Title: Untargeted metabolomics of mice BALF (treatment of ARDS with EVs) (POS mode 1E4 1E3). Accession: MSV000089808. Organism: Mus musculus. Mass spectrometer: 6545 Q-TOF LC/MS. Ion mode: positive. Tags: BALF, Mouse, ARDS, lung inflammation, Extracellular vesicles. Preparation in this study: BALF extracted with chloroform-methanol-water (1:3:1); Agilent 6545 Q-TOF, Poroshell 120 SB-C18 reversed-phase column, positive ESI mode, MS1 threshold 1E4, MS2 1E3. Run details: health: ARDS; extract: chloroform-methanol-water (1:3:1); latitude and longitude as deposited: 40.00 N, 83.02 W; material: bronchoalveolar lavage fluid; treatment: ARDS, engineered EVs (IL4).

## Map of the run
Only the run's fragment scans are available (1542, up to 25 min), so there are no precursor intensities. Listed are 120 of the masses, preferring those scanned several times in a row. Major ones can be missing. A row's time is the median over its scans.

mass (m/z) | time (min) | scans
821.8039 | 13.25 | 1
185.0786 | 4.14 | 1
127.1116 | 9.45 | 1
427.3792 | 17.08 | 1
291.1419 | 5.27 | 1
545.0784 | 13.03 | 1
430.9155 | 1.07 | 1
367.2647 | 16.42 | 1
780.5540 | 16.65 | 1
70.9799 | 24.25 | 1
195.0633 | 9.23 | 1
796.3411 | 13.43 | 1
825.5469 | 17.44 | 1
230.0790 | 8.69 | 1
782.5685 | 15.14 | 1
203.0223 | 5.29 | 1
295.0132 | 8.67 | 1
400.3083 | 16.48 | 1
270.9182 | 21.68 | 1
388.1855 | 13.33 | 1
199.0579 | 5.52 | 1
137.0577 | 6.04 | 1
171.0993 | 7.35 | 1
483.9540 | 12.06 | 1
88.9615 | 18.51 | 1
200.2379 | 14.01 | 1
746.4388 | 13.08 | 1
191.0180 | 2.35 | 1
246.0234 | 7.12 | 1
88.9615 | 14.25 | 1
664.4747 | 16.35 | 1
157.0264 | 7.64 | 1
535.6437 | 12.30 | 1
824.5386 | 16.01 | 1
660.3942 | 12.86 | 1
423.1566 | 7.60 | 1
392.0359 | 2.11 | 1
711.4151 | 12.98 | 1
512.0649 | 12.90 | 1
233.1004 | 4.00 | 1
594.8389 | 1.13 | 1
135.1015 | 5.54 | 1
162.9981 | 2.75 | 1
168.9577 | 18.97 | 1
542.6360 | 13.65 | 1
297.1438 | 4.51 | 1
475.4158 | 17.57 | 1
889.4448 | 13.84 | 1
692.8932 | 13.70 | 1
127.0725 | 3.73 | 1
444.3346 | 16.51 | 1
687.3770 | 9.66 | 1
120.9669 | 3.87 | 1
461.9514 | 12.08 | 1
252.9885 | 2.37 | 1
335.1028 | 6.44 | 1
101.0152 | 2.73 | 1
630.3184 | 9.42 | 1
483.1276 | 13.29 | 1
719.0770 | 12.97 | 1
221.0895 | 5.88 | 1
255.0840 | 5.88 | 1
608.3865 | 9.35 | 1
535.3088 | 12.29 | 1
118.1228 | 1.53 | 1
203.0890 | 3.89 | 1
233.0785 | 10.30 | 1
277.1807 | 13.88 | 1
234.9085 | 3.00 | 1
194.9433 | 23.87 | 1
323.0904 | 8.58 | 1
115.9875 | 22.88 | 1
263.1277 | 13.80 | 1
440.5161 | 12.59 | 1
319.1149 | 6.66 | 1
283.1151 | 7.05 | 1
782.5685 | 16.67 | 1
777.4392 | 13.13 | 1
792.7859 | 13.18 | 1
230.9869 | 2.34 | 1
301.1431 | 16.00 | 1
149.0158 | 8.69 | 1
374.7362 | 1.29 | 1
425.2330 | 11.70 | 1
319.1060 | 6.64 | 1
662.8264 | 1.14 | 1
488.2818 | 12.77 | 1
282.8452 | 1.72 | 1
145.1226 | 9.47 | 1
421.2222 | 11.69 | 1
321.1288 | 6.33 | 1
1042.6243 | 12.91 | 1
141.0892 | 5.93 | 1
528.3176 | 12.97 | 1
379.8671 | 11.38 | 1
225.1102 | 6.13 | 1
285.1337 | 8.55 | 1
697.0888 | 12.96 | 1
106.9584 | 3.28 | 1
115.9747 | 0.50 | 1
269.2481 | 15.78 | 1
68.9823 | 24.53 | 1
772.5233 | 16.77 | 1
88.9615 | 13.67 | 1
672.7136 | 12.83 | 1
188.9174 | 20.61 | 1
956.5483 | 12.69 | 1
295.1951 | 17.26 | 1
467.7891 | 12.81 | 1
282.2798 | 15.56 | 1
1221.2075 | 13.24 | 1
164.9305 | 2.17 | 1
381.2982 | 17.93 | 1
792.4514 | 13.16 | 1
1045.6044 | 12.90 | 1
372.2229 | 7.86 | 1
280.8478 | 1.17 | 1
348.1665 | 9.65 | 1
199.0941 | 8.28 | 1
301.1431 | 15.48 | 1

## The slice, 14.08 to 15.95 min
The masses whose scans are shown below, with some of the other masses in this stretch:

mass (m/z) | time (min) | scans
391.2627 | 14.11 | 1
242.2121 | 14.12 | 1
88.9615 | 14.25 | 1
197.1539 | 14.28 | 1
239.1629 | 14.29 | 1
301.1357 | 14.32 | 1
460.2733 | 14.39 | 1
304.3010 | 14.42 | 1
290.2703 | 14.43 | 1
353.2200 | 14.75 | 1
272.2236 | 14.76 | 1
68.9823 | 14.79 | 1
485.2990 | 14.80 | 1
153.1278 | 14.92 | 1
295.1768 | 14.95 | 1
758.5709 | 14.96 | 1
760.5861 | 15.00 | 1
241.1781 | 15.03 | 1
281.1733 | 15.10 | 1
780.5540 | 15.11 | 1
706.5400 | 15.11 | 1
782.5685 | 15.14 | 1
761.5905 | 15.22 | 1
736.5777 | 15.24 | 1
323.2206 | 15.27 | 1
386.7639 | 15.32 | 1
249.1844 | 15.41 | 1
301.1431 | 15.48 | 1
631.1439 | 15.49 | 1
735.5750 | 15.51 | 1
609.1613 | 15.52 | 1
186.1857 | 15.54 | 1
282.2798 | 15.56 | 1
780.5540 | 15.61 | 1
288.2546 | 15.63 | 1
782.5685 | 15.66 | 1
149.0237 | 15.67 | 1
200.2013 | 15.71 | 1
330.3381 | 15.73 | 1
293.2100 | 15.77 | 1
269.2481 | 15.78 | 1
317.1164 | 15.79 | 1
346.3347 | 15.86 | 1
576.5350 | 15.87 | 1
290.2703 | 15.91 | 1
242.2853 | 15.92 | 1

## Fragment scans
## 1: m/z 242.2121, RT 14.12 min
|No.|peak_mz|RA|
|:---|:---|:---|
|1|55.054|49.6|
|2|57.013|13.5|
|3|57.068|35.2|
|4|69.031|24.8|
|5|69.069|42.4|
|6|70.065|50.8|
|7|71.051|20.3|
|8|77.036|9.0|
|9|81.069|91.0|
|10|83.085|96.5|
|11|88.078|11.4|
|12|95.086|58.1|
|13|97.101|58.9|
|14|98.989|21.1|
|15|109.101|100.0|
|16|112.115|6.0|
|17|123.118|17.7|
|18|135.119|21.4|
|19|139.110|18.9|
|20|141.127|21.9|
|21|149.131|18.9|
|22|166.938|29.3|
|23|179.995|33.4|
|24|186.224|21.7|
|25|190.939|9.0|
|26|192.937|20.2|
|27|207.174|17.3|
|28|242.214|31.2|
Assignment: The ion is C14H28NO2+.
Fragment ions:
- 55.054 = C4H7+
- 69.069 = C5H9+
- 81.069 = C6H9+
- 83.085 = C6H11+
- 95.086 = C7H11+
- 97.101 = C7H13+
- 109.101 = C8H13+
- 123.118 = C9H15+
- 207.174 = C14H23O+ (loss of H2O + NH3)
- 242.214 = C14H28NO2+ precursor

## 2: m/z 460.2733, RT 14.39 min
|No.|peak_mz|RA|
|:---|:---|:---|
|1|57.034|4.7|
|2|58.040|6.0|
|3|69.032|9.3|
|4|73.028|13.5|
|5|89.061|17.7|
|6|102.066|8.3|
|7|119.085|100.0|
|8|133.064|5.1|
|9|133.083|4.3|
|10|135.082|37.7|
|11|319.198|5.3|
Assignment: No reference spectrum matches. No formula scored well.

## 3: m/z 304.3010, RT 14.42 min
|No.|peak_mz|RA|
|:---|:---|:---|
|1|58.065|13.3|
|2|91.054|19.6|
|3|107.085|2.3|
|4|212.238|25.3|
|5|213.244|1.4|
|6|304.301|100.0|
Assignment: The ion is C21H38N+.
Fragment ions:
- 58.065 = C3H8N+
- 91.054 = C7H7+
- 107.085 = C8H11+
- 212.238 = C14H30N+ (loss of C7H8)
- 304.301 = C21H38N+ precursor

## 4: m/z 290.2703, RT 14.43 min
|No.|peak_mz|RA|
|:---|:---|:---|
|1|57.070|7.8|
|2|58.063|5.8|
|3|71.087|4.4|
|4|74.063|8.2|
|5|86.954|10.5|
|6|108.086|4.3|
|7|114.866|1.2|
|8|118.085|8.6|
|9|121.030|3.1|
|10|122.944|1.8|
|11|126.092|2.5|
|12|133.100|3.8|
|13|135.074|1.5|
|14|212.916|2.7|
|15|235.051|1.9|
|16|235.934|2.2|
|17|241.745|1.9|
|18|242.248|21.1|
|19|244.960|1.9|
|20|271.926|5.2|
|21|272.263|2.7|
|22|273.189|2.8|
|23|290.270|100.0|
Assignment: The ion is C16H36NO3+.

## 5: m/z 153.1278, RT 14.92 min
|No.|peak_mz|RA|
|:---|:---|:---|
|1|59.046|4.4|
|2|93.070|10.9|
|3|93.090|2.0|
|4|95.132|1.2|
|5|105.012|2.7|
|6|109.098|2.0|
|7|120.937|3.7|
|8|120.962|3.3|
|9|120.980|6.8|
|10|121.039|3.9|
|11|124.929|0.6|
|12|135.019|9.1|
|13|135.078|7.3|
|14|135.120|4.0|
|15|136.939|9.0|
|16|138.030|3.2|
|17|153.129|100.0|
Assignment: C10H17O+; most likely C10H16O as [M+H]+. No structure assigned.

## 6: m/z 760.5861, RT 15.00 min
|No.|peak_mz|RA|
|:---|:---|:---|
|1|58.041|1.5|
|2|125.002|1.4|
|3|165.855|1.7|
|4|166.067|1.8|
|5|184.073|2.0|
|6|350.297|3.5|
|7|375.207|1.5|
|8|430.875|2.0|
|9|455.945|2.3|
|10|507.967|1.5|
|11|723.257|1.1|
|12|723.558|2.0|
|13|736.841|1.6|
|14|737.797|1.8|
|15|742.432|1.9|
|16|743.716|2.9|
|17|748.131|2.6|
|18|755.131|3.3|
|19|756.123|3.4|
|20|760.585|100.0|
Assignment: [M+H]+ of PC 34:1, C42H82NO8P (rule-based lipid annotation). Sum composition; the individual chains are not resolved.
Fragment ions:
- 184.073 = C5H15NO4P+
- 723.558 = C42H78NO6P+•
- 760.585 = C42H83NO8P+ precursor

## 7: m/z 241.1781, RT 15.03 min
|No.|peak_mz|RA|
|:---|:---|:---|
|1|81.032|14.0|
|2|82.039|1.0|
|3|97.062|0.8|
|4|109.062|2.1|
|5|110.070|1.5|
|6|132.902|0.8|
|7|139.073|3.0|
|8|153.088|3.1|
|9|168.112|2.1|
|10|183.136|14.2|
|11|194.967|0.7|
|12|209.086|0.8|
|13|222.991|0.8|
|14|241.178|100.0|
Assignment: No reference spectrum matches. Ranked ion formulas (unconfirmed): C12H26NaO3+ 0.12.

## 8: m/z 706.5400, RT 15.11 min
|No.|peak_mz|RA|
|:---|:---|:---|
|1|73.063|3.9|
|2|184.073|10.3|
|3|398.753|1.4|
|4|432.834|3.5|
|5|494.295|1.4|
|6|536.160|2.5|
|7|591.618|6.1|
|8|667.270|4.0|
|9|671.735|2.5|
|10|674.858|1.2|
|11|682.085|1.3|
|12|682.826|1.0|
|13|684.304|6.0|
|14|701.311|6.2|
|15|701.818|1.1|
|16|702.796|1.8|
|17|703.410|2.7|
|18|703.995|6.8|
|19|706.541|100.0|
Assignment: [M+H]+ of PC 30:0, C38H76NO8P (rule-based lipid annotation).
Fragment ions:
- 184.073 = C5H15NO4P+
- 706.541 = C38H77NO8P+ precursor

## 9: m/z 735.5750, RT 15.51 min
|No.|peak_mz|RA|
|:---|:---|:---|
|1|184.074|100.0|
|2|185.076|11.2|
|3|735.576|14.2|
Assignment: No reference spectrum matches. Ranked ion formulas (unconfirmed): C39H79N2O10+ 0.37.

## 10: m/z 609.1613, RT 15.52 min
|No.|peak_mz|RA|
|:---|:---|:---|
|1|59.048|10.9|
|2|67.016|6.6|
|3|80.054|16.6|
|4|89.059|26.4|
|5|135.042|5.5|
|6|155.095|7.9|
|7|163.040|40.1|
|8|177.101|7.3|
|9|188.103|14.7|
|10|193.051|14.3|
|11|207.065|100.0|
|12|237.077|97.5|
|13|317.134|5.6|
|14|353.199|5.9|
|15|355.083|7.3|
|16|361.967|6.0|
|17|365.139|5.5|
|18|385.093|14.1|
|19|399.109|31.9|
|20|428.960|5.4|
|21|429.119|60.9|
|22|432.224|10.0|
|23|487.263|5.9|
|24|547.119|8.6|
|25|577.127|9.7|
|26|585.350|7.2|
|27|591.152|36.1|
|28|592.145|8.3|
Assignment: C31H29O13+; most likely C31H28O13 as [M+H]+. No structure assigned.
Fragment ions:
- 59.048 = C3H7O+
- 89.059 = C4H9O2+
- 163.040 = C9H7O3+
- 207.065 = C11H11O4+
- 237.077 = C12H13O5+
- 355.083 = C19H15O7+
- 365.139 = C22H21O5+
- 385.093 = C20H17O8+
- 399.109 = C21H19O8+
- 429.119 = C22H21O9+
- 591.152 = C31H27O12+ (loss of H2O)

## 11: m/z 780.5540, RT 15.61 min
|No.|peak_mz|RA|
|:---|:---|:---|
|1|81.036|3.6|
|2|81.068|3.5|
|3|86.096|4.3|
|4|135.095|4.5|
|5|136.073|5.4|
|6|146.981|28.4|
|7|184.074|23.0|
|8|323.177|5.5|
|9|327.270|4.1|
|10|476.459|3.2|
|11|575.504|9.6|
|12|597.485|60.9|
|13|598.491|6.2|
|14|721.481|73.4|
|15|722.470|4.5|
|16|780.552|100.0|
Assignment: C42H80NNaO8P+; most likely C42H80NO8P as [M+Na]+. No structure assigned.
Fragment ions:
- 86.096 = C5H12N+
- 136.073 = C6H11NNaO+
- 327.270 = C23H35O+
- 721.481 = C39H71NaO8P+ (loss of C3H9N)
- 780.552 = C42H80NNaO8P+ precursor

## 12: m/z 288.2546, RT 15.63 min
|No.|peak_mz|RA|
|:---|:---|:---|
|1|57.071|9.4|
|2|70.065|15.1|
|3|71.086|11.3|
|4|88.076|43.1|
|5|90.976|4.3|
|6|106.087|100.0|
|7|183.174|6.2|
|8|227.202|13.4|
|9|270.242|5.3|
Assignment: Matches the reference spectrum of Lauryl diethanolamide. Formula C16H33NO3, ion [M+H]+, structure CCCCCCCCCCCC(=O)N(CCO)CCO. Branching and double-bond position are not determined by this spectrum.
Fragment ions:
- 57.071 = C4H9+
- 70.065 = C4H8N+
- 71.086 = C5H11+
- 88.076 = C4H10NO+
- 106.087 = C4H12NO2+
- 270.242 = C16H32NO2+ (loss of H2O)

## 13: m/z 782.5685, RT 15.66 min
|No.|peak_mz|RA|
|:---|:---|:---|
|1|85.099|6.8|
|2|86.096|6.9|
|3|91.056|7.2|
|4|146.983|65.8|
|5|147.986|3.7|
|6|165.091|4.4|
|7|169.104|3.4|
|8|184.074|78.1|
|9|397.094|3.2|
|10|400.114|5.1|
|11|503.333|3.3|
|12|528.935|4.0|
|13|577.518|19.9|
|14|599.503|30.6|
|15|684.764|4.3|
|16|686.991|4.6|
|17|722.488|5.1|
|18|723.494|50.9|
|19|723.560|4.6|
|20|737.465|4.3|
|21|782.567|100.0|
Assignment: The ion is C42H82NNaO8P+.
Fragment ions:
- 86.096 = C5H12N+
- 146.983 = C2H5NaO4P+
- 165.091 = C10H13O2+
- 723.494 = C39H73NaO8P+ (loss of C3H9N)
- 782.567 = C42H82NNaO8P+ precursor

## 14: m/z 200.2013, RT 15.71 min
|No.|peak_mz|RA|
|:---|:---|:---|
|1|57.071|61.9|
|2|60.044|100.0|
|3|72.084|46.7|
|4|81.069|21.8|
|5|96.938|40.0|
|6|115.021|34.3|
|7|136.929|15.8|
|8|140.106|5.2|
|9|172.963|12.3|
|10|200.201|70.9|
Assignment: C12H26NO+; most likely C12H25NO as [M+H]+. No structure assigned.
Chance of each structure for C12H25NO [M+H]+:
- Dodecanamide, CCCCCCCCCCCC(N)=O (0.20)
- other (0.80)
Fragment ions:
- 57.071 = C4H9+
- 60.044 = C2H6NO+
- 81.069 = C6H9+
- 200.201 = C12H26NO+ precursor

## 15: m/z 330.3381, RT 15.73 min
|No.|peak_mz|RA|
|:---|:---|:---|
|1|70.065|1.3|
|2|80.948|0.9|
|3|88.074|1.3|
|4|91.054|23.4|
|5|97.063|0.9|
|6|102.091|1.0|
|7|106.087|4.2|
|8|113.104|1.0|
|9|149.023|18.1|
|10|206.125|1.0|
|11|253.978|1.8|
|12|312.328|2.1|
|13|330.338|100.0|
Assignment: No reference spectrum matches. No formula scored well.

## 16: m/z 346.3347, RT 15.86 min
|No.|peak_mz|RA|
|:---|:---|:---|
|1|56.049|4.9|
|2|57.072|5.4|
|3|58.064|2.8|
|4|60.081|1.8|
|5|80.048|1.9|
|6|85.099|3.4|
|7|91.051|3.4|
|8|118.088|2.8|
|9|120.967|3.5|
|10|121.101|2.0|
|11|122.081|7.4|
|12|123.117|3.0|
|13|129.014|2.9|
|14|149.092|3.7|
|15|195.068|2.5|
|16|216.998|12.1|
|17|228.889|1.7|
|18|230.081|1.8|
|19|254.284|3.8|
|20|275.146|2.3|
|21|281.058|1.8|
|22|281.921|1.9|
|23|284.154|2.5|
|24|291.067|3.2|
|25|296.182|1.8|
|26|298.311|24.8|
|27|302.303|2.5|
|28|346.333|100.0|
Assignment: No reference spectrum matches. No formula scored well.

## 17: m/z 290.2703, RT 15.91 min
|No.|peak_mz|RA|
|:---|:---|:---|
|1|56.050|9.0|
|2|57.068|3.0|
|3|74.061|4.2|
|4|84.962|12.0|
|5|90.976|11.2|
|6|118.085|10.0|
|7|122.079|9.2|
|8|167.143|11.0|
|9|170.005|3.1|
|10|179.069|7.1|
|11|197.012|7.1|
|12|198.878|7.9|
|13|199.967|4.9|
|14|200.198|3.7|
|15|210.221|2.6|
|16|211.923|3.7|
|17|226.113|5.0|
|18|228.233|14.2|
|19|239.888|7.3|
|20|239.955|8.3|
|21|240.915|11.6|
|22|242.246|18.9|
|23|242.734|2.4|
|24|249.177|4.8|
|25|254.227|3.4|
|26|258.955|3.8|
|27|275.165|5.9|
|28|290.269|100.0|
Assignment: Best ion formula, uncertain: C16H36NO3+. A better scan would help confirm this.

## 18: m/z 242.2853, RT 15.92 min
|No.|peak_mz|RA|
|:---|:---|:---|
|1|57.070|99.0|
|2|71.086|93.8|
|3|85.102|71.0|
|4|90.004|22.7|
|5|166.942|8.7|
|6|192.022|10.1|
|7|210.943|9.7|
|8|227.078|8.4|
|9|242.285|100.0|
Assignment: The ion is C16H36N+.
Fragment ions:
- 57.070 = C4H9+
- 71.086 = C5H11+
- 85.102 = C6H13+
- 242.285 = C16H36N+ precursor

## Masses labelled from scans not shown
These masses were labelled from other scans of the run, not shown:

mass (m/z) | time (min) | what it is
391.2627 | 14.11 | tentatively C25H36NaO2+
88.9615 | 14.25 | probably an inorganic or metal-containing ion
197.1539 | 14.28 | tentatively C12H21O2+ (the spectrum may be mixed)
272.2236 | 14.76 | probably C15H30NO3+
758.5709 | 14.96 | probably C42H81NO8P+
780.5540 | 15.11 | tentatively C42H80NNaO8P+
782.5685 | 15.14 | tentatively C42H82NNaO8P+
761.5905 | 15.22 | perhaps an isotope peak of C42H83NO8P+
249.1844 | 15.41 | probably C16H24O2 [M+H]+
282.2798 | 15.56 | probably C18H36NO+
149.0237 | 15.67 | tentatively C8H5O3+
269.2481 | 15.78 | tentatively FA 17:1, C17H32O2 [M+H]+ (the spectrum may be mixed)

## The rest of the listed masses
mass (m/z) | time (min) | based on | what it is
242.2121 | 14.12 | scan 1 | C14H28NO2+
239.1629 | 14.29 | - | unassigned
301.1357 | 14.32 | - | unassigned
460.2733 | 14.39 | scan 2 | unassigned
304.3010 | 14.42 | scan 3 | C21H38N+
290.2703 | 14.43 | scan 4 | probably C16H36NO3+
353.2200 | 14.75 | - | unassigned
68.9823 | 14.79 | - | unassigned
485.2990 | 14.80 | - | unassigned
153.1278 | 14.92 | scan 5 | probably C10H16O [M+H]+
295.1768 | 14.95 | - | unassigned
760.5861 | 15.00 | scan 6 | PC 34:1, C42H82NO8P [M+H]+
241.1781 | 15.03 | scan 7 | unassigned
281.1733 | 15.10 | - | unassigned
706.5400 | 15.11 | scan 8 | PC 30:0, C38H76NO8P [M+H]+
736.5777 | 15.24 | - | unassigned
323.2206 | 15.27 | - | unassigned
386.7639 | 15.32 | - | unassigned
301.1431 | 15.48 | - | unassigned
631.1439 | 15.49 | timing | probably [M+Na]+ of the molecule that gives 609.1613 (C31H28O13)
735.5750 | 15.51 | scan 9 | unassigned
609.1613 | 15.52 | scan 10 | probably C31H28O13 [M+H]+
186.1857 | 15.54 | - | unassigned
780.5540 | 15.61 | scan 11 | probably C42H80NO8P [M+Na]+
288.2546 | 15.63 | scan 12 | putatively Lauryl diethanolamide or an isomer, C16H33NO3 [M+H]+, usually a lab contaminant
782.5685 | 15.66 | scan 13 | C42H82NNaO8P+
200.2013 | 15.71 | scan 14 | probably C12H25NO [M+H]+
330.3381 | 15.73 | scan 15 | unassigned
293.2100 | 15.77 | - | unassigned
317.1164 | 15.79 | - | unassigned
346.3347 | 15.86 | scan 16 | unassigned
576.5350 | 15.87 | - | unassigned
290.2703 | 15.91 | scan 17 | tentatively C16H36NO3+
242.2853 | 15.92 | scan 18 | C16H36N+

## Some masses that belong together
- At 15.52 min, 2 masses probably come from one molecule, C31H28O13: 609.1613 [M+H]+ and 631.1439 [M+Na]+.